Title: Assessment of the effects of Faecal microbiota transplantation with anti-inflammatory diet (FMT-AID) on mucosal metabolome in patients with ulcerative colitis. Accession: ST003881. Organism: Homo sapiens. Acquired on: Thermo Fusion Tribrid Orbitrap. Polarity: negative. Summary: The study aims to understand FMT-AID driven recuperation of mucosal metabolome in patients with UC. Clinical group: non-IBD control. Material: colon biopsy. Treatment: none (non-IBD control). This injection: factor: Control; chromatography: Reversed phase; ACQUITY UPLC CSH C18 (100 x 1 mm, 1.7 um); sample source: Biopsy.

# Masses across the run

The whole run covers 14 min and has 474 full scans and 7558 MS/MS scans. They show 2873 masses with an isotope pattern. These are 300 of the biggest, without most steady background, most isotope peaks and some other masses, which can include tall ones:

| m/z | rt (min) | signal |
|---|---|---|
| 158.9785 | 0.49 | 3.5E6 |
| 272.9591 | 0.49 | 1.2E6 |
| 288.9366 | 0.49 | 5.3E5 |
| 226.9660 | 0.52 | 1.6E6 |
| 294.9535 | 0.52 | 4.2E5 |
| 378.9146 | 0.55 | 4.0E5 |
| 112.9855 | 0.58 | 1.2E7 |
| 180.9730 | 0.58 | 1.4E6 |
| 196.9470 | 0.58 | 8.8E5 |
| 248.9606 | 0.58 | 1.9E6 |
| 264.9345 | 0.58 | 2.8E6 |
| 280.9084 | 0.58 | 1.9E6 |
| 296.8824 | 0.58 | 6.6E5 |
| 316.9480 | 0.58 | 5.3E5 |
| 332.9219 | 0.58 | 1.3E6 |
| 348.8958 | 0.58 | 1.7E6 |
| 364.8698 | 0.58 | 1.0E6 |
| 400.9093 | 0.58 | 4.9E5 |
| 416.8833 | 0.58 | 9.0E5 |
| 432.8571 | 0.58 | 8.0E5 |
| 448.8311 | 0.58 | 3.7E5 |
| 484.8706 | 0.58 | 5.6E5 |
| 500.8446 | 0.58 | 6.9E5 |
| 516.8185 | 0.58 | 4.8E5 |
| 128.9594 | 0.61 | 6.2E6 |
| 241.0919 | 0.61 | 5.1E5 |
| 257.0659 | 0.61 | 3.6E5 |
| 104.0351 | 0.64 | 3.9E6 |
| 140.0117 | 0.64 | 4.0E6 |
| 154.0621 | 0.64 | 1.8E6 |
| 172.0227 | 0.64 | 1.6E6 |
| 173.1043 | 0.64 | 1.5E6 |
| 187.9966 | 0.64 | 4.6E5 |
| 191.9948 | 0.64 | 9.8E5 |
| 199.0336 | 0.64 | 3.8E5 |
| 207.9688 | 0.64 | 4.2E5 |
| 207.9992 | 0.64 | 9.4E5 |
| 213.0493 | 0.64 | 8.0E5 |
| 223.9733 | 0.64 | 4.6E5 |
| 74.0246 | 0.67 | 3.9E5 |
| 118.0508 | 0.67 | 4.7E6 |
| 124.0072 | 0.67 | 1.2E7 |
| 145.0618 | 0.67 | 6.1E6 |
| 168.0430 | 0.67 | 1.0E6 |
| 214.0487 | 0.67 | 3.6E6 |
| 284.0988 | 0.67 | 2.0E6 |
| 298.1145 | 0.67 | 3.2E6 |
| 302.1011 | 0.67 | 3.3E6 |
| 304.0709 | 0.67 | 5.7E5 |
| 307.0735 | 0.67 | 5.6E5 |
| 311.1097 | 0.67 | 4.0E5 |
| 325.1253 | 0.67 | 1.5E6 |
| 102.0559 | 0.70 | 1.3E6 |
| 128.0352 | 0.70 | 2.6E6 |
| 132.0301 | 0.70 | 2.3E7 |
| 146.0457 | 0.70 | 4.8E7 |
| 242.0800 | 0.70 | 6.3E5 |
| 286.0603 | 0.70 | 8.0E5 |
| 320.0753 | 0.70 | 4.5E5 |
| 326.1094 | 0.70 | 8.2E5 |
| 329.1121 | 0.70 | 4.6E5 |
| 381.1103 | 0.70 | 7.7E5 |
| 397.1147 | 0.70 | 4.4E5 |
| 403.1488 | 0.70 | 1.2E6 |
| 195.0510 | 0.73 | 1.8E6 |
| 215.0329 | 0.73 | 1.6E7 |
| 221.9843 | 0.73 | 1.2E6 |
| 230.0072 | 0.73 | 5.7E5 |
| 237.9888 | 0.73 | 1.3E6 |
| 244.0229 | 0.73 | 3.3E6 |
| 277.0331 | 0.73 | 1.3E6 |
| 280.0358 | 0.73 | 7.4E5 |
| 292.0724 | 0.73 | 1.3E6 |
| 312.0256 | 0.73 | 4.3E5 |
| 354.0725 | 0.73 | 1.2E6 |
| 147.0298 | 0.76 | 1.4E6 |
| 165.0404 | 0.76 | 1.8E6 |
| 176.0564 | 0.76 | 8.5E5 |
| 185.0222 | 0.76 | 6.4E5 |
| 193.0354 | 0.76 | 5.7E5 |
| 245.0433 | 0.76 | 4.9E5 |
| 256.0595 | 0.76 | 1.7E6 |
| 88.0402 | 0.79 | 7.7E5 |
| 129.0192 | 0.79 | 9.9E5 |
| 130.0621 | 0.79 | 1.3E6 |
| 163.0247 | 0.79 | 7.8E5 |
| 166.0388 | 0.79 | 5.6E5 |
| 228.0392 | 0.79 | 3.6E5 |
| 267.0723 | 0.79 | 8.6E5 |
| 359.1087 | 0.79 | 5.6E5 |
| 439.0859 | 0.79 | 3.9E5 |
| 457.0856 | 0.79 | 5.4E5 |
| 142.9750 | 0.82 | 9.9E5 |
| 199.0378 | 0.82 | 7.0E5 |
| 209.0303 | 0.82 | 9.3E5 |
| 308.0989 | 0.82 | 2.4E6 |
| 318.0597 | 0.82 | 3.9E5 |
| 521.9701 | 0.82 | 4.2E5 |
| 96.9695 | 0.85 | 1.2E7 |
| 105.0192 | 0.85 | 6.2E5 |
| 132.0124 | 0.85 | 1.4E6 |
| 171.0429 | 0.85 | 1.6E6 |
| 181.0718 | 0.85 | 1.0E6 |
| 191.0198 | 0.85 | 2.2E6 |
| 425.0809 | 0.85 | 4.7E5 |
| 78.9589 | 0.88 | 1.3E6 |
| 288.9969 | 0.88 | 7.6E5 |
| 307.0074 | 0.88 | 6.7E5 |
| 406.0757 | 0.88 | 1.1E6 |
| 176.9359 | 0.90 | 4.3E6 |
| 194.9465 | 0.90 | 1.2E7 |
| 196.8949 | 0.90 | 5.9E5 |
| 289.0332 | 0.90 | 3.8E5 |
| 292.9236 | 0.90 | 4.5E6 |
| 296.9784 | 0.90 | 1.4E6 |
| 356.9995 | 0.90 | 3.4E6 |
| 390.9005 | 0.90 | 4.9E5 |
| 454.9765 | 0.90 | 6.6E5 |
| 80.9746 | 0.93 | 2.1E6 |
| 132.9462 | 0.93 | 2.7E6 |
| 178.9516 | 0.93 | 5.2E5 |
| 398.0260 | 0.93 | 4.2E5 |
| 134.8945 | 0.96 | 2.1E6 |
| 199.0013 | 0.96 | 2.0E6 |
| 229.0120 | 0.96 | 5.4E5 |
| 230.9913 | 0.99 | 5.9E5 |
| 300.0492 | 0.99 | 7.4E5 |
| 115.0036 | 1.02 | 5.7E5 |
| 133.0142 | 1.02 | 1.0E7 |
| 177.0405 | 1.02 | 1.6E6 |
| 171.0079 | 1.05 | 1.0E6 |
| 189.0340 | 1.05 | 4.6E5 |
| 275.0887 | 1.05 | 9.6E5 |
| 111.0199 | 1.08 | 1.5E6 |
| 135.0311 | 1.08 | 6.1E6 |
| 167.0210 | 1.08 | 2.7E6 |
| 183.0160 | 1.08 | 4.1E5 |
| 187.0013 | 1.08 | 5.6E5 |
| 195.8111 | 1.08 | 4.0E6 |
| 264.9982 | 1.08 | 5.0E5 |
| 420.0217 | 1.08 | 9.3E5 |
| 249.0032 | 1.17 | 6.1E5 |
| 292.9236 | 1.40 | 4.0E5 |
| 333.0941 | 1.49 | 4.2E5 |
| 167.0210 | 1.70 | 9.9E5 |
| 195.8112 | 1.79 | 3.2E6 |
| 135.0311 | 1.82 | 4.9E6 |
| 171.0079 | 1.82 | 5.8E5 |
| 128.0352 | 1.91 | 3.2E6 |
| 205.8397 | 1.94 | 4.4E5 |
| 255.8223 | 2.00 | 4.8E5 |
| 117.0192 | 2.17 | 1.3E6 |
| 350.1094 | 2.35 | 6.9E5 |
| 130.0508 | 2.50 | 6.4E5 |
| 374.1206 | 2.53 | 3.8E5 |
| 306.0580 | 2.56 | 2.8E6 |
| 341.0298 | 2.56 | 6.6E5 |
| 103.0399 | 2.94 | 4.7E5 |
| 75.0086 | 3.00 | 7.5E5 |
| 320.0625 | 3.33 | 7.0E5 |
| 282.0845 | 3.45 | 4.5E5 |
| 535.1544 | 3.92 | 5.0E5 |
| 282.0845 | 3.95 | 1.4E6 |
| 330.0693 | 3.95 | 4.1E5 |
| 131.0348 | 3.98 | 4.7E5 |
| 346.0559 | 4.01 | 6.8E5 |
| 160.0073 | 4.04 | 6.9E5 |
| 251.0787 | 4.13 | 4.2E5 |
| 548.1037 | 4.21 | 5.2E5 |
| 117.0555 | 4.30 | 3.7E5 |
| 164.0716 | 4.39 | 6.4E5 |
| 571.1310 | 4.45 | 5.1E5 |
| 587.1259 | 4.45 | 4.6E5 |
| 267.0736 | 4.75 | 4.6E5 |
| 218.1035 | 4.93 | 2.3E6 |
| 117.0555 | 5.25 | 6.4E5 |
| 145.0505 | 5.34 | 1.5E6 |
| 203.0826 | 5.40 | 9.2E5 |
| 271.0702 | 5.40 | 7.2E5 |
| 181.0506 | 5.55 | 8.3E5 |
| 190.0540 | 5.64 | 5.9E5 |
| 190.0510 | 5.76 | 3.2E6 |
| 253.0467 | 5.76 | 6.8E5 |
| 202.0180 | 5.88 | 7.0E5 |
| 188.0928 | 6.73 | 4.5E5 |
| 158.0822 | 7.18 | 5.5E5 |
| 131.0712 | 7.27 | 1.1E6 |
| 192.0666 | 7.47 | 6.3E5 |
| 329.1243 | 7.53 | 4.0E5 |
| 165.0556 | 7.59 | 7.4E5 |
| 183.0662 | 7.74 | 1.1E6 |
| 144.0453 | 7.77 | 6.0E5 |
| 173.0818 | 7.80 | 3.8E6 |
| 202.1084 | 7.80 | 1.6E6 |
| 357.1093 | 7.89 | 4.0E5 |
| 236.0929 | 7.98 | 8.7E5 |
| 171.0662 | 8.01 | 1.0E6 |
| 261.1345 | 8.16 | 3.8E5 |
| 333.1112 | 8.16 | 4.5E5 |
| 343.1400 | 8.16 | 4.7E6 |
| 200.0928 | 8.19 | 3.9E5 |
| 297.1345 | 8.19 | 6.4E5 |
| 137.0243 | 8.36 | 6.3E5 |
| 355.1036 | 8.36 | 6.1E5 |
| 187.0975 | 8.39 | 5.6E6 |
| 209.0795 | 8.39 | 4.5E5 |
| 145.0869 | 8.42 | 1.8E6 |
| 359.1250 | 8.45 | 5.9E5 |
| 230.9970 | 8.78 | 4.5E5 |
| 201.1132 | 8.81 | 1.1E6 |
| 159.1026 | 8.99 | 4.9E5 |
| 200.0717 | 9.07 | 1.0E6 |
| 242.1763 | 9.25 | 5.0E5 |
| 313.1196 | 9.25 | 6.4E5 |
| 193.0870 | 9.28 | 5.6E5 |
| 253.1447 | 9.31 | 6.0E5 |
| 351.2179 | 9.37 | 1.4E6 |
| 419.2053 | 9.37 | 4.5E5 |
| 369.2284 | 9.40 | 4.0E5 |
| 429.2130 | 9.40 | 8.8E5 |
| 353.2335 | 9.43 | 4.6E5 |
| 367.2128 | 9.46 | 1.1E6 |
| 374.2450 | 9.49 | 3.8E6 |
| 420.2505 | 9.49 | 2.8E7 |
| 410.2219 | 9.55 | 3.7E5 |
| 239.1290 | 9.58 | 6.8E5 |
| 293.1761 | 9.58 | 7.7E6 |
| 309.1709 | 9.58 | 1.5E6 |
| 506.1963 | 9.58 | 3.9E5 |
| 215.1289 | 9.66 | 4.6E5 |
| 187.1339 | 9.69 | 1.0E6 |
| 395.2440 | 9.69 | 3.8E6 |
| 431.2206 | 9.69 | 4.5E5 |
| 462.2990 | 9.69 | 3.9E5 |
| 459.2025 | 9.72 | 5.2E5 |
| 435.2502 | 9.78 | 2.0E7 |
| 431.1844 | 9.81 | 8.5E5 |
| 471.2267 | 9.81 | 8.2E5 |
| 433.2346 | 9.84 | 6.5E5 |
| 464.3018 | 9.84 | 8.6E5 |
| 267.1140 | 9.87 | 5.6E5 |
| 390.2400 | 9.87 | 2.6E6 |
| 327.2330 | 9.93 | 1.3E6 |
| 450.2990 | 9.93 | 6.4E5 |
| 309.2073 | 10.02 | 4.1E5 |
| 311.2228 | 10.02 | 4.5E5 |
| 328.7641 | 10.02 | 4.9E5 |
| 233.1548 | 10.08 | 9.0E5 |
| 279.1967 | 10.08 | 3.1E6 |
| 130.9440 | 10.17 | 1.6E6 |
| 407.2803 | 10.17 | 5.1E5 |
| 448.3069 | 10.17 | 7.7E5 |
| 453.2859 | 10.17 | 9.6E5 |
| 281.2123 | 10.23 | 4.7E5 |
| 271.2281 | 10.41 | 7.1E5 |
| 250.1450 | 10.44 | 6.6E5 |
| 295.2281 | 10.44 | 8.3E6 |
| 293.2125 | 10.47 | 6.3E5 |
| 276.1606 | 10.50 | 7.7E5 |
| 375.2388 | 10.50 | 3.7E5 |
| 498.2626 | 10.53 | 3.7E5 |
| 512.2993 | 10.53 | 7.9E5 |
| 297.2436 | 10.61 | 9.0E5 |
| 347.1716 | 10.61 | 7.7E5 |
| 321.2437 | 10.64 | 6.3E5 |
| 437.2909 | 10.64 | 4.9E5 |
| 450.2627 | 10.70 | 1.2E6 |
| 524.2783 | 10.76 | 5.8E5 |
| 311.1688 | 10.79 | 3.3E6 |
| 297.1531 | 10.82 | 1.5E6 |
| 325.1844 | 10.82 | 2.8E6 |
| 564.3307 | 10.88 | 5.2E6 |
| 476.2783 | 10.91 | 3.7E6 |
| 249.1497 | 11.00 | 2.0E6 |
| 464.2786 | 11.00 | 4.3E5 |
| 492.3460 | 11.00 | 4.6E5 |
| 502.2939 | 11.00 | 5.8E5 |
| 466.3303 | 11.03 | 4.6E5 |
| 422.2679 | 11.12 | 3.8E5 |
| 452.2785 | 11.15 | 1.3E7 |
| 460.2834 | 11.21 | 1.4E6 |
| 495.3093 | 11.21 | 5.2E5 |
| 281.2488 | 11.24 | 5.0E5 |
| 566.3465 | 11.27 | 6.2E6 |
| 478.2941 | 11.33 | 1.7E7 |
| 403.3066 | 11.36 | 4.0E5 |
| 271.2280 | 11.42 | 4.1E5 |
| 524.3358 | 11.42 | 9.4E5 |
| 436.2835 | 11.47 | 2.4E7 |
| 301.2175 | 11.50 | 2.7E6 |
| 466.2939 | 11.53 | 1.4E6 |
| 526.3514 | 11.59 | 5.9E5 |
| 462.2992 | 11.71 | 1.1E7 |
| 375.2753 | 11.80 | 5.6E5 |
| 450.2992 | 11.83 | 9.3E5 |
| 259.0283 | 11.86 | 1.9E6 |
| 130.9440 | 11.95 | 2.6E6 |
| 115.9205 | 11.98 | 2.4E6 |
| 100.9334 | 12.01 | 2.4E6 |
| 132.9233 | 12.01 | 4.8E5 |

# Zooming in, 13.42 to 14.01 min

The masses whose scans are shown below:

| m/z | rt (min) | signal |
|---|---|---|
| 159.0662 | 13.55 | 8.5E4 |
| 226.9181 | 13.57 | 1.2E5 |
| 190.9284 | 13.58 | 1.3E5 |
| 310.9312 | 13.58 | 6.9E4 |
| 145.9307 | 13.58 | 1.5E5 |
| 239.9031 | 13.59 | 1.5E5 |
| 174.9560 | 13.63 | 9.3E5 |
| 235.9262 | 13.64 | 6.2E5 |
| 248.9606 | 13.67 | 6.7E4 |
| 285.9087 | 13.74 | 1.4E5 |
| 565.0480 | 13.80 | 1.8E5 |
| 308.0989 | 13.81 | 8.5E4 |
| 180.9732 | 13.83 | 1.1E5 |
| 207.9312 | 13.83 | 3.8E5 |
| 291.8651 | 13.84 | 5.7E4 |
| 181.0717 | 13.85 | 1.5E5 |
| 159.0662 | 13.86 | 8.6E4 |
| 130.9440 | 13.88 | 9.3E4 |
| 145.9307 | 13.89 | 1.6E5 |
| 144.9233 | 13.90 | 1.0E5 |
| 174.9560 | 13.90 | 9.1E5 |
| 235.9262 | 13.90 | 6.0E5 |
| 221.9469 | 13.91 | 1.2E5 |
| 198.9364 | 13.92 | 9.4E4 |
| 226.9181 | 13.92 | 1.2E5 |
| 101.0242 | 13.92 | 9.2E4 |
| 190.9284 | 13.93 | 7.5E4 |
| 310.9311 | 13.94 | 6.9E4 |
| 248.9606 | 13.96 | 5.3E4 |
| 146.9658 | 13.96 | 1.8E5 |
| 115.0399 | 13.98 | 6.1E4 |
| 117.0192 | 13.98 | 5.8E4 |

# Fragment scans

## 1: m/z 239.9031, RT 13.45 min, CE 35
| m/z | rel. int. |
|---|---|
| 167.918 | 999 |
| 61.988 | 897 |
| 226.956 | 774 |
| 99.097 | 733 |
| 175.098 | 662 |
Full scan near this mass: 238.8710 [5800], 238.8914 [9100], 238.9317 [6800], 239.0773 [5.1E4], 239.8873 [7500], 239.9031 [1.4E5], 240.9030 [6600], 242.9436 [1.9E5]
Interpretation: Tentative composition C6HCl3NO3-. This scan alone may not settle the call. Some main peaks are unassigned, so the spectrum may be mixed.

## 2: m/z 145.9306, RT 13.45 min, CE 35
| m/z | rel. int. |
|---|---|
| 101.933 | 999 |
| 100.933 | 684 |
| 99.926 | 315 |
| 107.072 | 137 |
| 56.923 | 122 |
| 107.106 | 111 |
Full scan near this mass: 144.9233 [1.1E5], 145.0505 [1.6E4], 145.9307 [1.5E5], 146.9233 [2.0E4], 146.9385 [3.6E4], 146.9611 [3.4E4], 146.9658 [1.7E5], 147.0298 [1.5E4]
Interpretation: Reads as inorganic or metal-containing ion. Confidence 0.80.

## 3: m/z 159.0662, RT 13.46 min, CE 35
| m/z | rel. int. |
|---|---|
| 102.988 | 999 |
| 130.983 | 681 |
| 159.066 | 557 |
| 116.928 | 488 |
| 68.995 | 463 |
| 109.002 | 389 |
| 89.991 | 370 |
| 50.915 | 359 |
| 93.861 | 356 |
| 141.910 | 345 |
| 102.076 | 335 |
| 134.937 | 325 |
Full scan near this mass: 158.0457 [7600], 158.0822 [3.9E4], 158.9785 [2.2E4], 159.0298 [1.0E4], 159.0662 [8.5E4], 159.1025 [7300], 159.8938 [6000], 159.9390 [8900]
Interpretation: Composition C7H11O4-; not identified further. This scan alone may not settle the call. Some main peaks are unassigned, so the spectrum may be mixed.

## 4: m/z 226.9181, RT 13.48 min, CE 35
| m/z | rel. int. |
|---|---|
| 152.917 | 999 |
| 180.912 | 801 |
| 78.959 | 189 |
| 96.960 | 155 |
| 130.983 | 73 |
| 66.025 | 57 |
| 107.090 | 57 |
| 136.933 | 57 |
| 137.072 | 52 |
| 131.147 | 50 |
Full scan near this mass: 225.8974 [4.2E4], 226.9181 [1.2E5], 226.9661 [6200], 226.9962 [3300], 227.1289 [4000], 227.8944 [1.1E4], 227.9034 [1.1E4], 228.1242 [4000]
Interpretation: Reads as inorganic or metal-containing ion. Confidence 0.80.

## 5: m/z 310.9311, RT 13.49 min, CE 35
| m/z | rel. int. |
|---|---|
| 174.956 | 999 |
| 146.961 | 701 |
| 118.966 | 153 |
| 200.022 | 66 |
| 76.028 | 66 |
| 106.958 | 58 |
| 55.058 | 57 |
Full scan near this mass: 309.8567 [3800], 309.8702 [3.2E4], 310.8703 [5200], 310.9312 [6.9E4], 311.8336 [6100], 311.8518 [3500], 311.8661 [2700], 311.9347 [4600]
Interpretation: Reads as inorganic or metal-containing ion. Confidence 0.80.

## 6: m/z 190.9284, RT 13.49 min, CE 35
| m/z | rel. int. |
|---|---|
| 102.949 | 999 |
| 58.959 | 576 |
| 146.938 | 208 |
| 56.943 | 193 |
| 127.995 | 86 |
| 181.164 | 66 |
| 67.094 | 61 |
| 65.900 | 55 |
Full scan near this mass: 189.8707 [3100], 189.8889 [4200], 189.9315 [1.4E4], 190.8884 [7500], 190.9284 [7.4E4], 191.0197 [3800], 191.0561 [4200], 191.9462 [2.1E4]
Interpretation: Reads as inorganic or metal-containing ion. Confidence 0.80.

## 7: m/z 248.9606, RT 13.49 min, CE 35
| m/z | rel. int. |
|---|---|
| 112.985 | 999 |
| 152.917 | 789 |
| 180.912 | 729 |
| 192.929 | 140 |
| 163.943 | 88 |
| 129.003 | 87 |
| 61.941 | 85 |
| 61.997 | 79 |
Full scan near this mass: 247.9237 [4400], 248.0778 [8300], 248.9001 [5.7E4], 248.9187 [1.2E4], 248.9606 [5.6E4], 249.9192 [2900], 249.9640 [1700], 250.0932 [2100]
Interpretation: Reads as inorganic or metal-containing ion. This scan alone may not settle the call. Confidence 0.78. The spectrum may be mixed.

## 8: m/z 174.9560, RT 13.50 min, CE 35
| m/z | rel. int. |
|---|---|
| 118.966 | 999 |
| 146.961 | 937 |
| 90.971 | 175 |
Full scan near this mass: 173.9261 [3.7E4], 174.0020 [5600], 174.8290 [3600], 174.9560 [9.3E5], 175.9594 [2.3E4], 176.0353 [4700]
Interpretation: Reads as calcium adduct ion (CaC3H3O6-). Confidence 0.89.

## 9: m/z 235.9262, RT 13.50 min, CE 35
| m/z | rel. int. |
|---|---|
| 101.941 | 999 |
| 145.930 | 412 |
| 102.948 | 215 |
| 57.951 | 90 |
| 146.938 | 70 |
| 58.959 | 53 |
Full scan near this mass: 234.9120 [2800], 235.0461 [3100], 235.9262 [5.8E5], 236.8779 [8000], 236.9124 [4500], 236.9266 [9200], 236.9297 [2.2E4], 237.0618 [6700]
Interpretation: Reads as inorganic or metal-containing ion. Confidence 0.80.

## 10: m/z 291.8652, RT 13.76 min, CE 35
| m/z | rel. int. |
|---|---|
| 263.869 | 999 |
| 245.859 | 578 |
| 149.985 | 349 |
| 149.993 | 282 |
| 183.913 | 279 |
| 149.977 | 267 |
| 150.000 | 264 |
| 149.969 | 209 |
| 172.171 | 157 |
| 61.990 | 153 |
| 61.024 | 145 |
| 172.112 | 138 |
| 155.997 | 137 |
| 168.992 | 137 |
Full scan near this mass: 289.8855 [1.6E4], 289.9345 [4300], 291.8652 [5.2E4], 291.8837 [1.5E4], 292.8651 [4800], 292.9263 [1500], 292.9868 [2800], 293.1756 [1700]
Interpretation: Reads as inorganic or metal-containing ion. Confidence 0.80.

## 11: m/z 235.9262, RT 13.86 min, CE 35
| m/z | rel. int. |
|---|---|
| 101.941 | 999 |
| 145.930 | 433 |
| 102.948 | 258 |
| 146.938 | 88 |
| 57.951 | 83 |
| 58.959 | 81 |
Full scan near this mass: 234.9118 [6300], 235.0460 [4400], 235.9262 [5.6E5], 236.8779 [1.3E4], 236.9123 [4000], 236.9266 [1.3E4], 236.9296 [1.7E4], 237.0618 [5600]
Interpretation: Reads as inorganic or metal-containing ion. Confidence 0.80.

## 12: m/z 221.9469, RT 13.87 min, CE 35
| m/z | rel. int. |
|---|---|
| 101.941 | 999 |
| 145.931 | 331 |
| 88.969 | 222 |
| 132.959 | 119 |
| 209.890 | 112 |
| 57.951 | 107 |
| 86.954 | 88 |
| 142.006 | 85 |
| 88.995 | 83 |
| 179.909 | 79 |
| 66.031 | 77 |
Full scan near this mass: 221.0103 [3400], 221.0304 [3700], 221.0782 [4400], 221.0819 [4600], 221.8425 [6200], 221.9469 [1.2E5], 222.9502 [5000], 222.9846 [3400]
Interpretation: Reads as inorganic or metal-containing ion. Confidence 0.80.

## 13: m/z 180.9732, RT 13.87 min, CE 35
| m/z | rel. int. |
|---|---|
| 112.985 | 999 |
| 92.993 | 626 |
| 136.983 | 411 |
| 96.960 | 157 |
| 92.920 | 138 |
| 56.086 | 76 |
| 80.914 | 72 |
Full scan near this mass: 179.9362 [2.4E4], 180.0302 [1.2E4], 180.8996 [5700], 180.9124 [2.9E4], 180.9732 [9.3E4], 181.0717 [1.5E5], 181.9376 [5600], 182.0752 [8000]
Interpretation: Reads as inorganic or metal-containing ion. Confidence 0.80. The spectrum may be mixed.

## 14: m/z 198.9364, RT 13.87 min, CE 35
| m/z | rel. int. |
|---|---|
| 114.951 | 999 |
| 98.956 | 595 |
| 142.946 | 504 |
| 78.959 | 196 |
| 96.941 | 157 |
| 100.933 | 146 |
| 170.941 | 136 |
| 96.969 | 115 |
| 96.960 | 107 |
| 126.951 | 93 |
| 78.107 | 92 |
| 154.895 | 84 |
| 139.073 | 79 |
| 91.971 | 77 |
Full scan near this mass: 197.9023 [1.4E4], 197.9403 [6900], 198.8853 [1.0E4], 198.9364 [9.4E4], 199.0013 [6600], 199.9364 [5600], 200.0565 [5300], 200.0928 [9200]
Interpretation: Reads as inorganic or metal-containing ion. Confidence 0.80.

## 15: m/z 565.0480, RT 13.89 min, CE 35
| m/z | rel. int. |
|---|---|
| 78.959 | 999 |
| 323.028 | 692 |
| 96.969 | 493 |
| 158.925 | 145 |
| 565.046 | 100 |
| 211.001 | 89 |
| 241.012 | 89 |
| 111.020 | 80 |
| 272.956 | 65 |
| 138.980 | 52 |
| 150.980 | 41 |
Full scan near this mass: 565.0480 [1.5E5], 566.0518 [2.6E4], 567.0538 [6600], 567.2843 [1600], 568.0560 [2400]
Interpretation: Ion C15H23N2O17P2-, likely [M-H]- of C15H24N2O17P2; structure open. Confidence 0.98.
Assigned peaks: 78.959: O3P-; 96.969: H2O4P-; 111.020: C4H3N2O2-; 138.980: C2H4O5P-; 150.980: C3H4O5P-; 211.001: C5H8O7P-; 241.012: C6H10O8P-; 272.956: C5H7O9P2-; 323.028: C9H12N2O9P-; 565.046: C15H23N2O17P2- precursor

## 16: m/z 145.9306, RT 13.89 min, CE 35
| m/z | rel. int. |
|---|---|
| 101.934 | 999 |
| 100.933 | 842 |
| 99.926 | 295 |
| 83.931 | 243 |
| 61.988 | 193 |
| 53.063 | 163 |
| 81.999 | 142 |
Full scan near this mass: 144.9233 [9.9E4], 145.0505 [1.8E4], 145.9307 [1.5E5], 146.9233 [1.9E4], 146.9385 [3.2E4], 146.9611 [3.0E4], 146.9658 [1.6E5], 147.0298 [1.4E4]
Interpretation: Reads as inorganic or metal-containing ion. Confidence 0.80.

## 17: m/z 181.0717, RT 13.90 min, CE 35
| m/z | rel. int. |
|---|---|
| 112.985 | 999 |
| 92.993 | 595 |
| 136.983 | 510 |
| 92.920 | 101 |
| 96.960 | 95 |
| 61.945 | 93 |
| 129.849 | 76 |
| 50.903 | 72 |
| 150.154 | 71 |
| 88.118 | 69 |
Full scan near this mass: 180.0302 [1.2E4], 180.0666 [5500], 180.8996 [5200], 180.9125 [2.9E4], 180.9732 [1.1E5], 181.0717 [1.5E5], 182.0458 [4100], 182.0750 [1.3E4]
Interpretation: Tentative composition C6H13O6-. Some main peaks are unassigned, so the spectrum may be mixed.

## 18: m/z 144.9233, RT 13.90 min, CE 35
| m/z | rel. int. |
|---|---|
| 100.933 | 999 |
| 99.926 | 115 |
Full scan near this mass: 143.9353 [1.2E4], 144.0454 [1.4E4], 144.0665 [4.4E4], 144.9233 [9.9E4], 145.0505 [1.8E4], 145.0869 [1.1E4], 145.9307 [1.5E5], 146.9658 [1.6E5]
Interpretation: Reads as inorganic or metal-containing ion. Confidence 0.80.

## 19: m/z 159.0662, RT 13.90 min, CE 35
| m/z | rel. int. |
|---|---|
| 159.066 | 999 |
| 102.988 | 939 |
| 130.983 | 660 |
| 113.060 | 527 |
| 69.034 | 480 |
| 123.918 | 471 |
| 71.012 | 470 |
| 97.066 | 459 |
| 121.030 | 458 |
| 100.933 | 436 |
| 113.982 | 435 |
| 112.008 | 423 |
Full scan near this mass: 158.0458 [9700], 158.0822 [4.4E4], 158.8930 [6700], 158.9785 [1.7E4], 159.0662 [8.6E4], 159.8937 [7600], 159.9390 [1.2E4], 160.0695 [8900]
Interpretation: Composition C7H11O4-; not identified further. This scan alone may not settle the call. Some main peaks are unassigned, so the spectrum may be mixed.

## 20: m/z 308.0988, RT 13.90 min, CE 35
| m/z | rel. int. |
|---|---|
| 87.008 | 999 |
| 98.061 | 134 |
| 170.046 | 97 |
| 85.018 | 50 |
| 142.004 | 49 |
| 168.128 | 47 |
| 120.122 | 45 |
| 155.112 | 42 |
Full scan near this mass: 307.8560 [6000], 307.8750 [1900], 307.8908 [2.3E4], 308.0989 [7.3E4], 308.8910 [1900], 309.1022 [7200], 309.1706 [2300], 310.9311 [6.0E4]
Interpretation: [M-H]- of C11H19NO9; probably N-acetylneuraminate, CC(=O)NC1C(O)CC(O)(C(=O)O)OC1C(O)C(O)CO or a near isomer. Confidence 0.79. Likely class: Organooxygen compounds.
Assigned peaks: 87.008: C3H3O3-; 98.061: C5H8NO-; 170.046: C7H8NO4-
Structure candidates for C11H19NO9 [M-H]-, most likely first: N-acetylneuraminate, CC(=O)NC1C(O)CC(O)(C(=O)O)OC1C(O)C(O)CO: 0.39; Aceneuramic acid, CC(=O)NC(C(O)CC(=O)C(=O)O)C(O)C(O)C(O)CO: 0.08; other: 0.53

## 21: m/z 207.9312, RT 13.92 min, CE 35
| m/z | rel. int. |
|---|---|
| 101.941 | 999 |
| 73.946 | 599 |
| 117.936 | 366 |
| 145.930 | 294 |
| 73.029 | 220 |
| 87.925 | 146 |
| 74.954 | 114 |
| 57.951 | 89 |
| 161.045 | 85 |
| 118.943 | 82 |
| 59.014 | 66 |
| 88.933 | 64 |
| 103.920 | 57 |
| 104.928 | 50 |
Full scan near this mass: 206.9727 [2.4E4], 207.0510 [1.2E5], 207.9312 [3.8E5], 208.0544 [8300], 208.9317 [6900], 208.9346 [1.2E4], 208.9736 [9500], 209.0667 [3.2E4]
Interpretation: Reads as inorganic or metal-containing ion. Confidence 0.80.

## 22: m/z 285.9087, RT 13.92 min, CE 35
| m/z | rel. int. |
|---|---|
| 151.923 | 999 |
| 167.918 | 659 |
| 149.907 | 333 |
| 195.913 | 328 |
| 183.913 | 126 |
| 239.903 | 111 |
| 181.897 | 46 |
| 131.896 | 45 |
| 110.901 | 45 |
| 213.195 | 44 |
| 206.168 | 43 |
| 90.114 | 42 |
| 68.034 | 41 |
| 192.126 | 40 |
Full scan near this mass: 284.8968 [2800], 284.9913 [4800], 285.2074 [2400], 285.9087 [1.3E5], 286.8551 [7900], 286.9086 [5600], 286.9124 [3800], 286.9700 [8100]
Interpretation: Reads as inorganic or metal-containing ion. Confidence 0.80.

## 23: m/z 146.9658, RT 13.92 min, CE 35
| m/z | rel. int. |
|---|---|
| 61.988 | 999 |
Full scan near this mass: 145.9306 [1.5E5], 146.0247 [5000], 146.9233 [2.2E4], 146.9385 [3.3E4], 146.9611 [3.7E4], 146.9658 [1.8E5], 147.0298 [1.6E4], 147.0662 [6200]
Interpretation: Reads as inorganic or metal-containing ion. This scan alone may not settle the call. Confidence 0.78.

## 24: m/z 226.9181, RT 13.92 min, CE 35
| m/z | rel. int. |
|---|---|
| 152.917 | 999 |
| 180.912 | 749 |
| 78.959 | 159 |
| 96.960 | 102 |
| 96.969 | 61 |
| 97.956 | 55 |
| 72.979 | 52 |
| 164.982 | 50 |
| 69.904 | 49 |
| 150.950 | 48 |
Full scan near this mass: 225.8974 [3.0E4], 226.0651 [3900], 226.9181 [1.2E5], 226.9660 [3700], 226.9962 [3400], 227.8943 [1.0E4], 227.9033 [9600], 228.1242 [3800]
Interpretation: Reads as inorganic or metal-containing ion. Confidence 0.80.

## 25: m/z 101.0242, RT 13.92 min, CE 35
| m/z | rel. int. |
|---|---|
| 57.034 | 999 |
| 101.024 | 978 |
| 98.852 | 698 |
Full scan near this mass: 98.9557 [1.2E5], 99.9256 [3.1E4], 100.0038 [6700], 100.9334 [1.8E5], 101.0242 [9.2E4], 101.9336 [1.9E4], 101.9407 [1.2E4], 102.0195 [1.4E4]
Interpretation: Composition C4H5O3-; not identified further. This scan alone may not settle the call. Confidence 0.90. The spectrum may be mixed.
Assigned peaks: 57.034: C3H5O- (CO2 lost); 101.024: C4H5O3- precursor
Structure candidates for C4H6O3 [M-H]-, most likely first: 2-Oxobutyric acid, CCC(=O)C(=O)O: 0.24; other: 0.76

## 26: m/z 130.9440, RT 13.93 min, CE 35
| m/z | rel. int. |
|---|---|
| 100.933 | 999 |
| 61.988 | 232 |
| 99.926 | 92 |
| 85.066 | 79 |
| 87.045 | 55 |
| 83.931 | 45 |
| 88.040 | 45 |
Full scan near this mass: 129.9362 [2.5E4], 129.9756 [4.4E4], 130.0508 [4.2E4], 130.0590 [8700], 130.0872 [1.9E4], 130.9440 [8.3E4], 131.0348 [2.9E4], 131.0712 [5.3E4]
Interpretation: Reads as inorganic or metal-containing ion. Confidence 0.80. The spectrum may be mixed.

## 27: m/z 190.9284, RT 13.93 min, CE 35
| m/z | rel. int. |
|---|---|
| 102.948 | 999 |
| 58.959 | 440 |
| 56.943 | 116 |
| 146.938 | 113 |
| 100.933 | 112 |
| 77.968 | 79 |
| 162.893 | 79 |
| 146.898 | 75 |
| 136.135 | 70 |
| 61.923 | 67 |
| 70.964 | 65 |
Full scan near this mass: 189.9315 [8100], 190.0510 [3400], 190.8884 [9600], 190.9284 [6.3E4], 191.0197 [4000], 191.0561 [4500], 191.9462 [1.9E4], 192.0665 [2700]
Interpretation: Reads as inorganic or metal-containing ion. Confidence 0.80.

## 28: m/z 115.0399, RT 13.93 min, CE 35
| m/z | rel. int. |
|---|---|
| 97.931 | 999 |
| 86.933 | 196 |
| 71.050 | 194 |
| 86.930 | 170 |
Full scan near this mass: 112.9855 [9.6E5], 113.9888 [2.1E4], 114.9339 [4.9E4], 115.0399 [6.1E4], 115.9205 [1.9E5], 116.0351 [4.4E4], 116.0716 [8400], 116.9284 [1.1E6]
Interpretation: Composition C5H7O3-; not identified further. This scan alone may not settle the call. Some main peaks are unassigned, so the spectrum may be mixed. The spectrum may be mixed.

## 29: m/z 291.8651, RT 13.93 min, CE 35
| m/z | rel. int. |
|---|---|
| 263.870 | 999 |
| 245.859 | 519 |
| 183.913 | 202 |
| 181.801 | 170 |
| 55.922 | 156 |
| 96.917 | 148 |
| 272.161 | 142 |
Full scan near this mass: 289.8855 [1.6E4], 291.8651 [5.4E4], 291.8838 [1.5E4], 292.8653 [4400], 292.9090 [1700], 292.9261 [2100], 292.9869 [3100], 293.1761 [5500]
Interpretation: Reads as inorganic or metal-containing ion. This scan alone may not settle the call. Confidence 0.78.

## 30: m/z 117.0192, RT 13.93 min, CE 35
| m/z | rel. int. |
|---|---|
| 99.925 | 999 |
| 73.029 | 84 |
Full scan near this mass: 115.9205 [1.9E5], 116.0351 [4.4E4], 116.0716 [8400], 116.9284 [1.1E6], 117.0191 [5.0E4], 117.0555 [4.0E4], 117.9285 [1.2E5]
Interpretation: Tentative composition C4H5O4-. This scan alone may not settle the call. Some main peaks are unassigned, so the spectrum may be mixed. The spectrum may be mixed.

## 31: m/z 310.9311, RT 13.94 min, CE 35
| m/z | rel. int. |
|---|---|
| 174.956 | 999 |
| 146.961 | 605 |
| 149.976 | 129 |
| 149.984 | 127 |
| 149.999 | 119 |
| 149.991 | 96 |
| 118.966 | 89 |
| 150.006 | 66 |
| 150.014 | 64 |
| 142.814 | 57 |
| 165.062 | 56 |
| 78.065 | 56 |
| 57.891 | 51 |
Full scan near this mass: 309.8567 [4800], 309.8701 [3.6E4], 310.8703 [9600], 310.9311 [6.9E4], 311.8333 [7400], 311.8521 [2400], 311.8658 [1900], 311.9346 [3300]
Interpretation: Reads as inorganic or metal-containing ion. Confidence 0.80.

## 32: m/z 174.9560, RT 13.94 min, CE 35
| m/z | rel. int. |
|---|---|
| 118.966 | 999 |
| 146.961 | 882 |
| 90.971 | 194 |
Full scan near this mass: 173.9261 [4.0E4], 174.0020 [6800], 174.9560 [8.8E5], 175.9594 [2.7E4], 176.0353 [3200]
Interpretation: Reads as calcium adduct ion (CaC3H3O6-). Confidence 0.89.

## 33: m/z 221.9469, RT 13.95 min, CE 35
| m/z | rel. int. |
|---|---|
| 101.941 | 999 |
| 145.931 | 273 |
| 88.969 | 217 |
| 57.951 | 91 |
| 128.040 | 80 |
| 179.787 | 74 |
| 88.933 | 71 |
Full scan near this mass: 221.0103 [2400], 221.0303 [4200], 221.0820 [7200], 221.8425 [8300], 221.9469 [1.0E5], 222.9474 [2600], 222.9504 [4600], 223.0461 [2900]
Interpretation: Reads as inorganic or metal-containing ion. Confidence 0.80.

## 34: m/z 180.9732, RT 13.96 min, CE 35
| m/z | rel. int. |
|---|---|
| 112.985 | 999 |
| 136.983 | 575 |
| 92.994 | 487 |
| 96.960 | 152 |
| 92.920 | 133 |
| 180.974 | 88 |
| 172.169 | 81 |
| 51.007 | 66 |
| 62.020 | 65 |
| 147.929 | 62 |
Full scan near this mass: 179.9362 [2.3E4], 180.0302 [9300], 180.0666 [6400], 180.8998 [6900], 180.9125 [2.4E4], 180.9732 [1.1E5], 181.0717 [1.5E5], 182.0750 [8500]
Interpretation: Tentatively Trifluoroacetic acid, O=C(O)C(F)(F)F (C2HF3O2, [M-H+HCOONa]-). This ion alone may not settle the call. Confidence 0.67. The spectrum may be mixed.
Assigned peaks: 112.985: C2F3O2- (CHNaO2 lost); 136.983: C2HF3NaO2- (CO2 lost); 180.974: C3HF3NaO4- precursor

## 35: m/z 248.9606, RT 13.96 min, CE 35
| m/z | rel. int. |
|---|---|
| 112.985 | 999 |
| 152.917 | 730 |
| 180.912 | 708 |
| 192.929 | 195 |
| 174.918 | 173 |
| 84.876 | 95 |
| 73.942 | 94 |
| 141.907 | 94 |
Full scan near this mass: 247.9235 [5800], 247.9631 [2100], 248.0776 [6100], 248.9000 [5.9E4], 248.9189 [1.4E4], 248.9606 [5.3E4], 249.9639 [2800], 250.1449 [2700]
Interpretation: Reads as inorganic or metal-containing ion. This scan alone may not settle the call. Confidence 0.78. The spectrum may be mixed.

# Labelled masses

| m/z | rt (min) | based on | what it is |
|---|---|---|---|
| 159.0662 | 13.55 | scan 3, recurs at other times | probably C7H11O4- (the spectrum may be mixed) (perhaps background, or a peak's tail) |
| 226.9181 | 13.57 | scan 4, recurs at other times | probably an inorganic or metal-containing ion (perhaps background, or a peak's tail) |
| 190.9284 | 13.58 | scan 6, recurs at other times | probably an inorganic or metal-containing ion (perhaps background, or a peak's tail) |
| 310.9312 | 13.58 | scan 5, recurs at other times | probably an inorganic or metal-containing ion (perhaps background, or a peak's tail) |
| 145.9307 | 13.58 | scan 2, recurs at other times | probably an inorganic or metal-containing ion (perhaps background, or a peak's tail) |
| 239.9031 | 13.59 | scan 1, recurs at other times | tentatively C6HCl3NO3- (the spectrum may be mixed) (perhaps background, or a peak's tail) |
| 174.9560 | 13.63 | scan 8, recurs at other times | probably a calcium adduct ion (perhaps background, or a peak's tail) |
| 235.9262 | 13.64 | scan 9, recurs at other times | probably an inorganic or metal-containing ion (perhaps background, or a peak's tail) |
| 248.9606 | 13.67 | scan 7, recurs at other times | probably an inorganic or metal-containing ion (perhaps background, or a peak's tail) |
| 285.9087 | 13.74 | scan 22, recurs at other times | probably an inorganic or metal-containing ion (perhaps background, or a peak's tail) |
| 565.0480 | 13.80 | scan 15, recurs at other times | probably C15H24N2O17P2 [M-H]- (perhaps background, or a peak's tail) |
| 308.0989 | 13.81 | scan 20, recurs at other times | likely N-acetylneuraminate or an isomer, C11H19NO9 [M-H]- (perhaps background, or a peak's tail) |
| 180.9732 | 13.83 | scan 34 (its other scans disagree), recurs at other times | tentatively Trifluoroacetic acid, C2HF3O2 [M-H+HCOONa]- (the spectrum may be mixed), usually a lab contaminant (perhaps background, or a peak's tail) |
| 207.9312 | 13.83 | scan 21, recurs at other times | probably an inorganic or metal-containing ion (perhaps background, or a peak's tail) |
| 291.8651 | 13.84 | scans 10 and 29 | probably an inorganic or metal-containing ion |
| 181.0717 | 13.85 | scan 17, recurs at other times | tentatively C6H13O6- (the spectrum may be mixed) (perhaps background, or a peak's tail) |
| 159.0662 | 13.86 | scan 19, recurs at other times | probably C7H11O4- (the spectrum may be mixed) (perhaps background, or a peak's tail) |
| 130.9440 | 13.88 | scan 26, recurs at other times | probably an inorganic or metal-containing ion (perhaps background, or a peak's tail) |
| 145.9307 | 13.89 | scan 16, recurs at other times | probably an inorganic or metal-containing ion (perhaps background, or a peak's tail) |
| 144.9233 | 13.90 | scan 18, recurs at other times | probably an inorganic or metal-containing ion (perhaps background, or a peak's tail) |
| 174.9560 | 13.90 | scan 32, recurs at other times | probably a calcium adduct ion (perhaps background, or a peak's tail) |
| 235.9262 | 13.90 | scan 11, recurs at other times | probably an inorganic or metal-containing ion (perhaps background, or a peak's tail) |
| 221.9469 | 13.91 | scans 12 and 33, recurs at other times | probably an inorganic or metal-containing ion (perhaps background, or a peak's tail) |
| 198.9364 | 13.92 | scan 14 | probably an inorganic or metal-containing ion |
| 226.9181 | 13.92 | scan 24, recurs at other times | probably an inorganic or metal-containing ion (perhaps background, or a peak's tail) |
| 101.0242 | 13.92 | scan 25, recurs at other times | probably C4H5O3- (the spectrum may be mixed) (perhaps background, or a peak's tail) |
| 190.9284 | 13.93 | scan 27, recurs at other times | probably an inorganic or metal-containing ion (perhaps background, or a peak's tail) |
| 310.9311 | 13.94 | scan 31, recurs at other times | probably an inorganic or metal-containing ion (perhaps background, or a peak's tail) |
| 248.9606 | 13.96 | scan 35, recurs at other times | probably an inorganic or metal-containing ion (perhaps background, or a peak's tail) |
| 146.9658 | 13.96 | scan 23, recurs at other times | probably an inorganic or metal-containing ion (perhaps background, or a peak's tail) |
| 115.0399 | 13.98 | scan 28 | probably C5H7O3- (the spectrum may be mixed) |
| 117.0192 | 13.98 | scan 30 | tentatively C4H5O4- (the spectrum may be mixed) |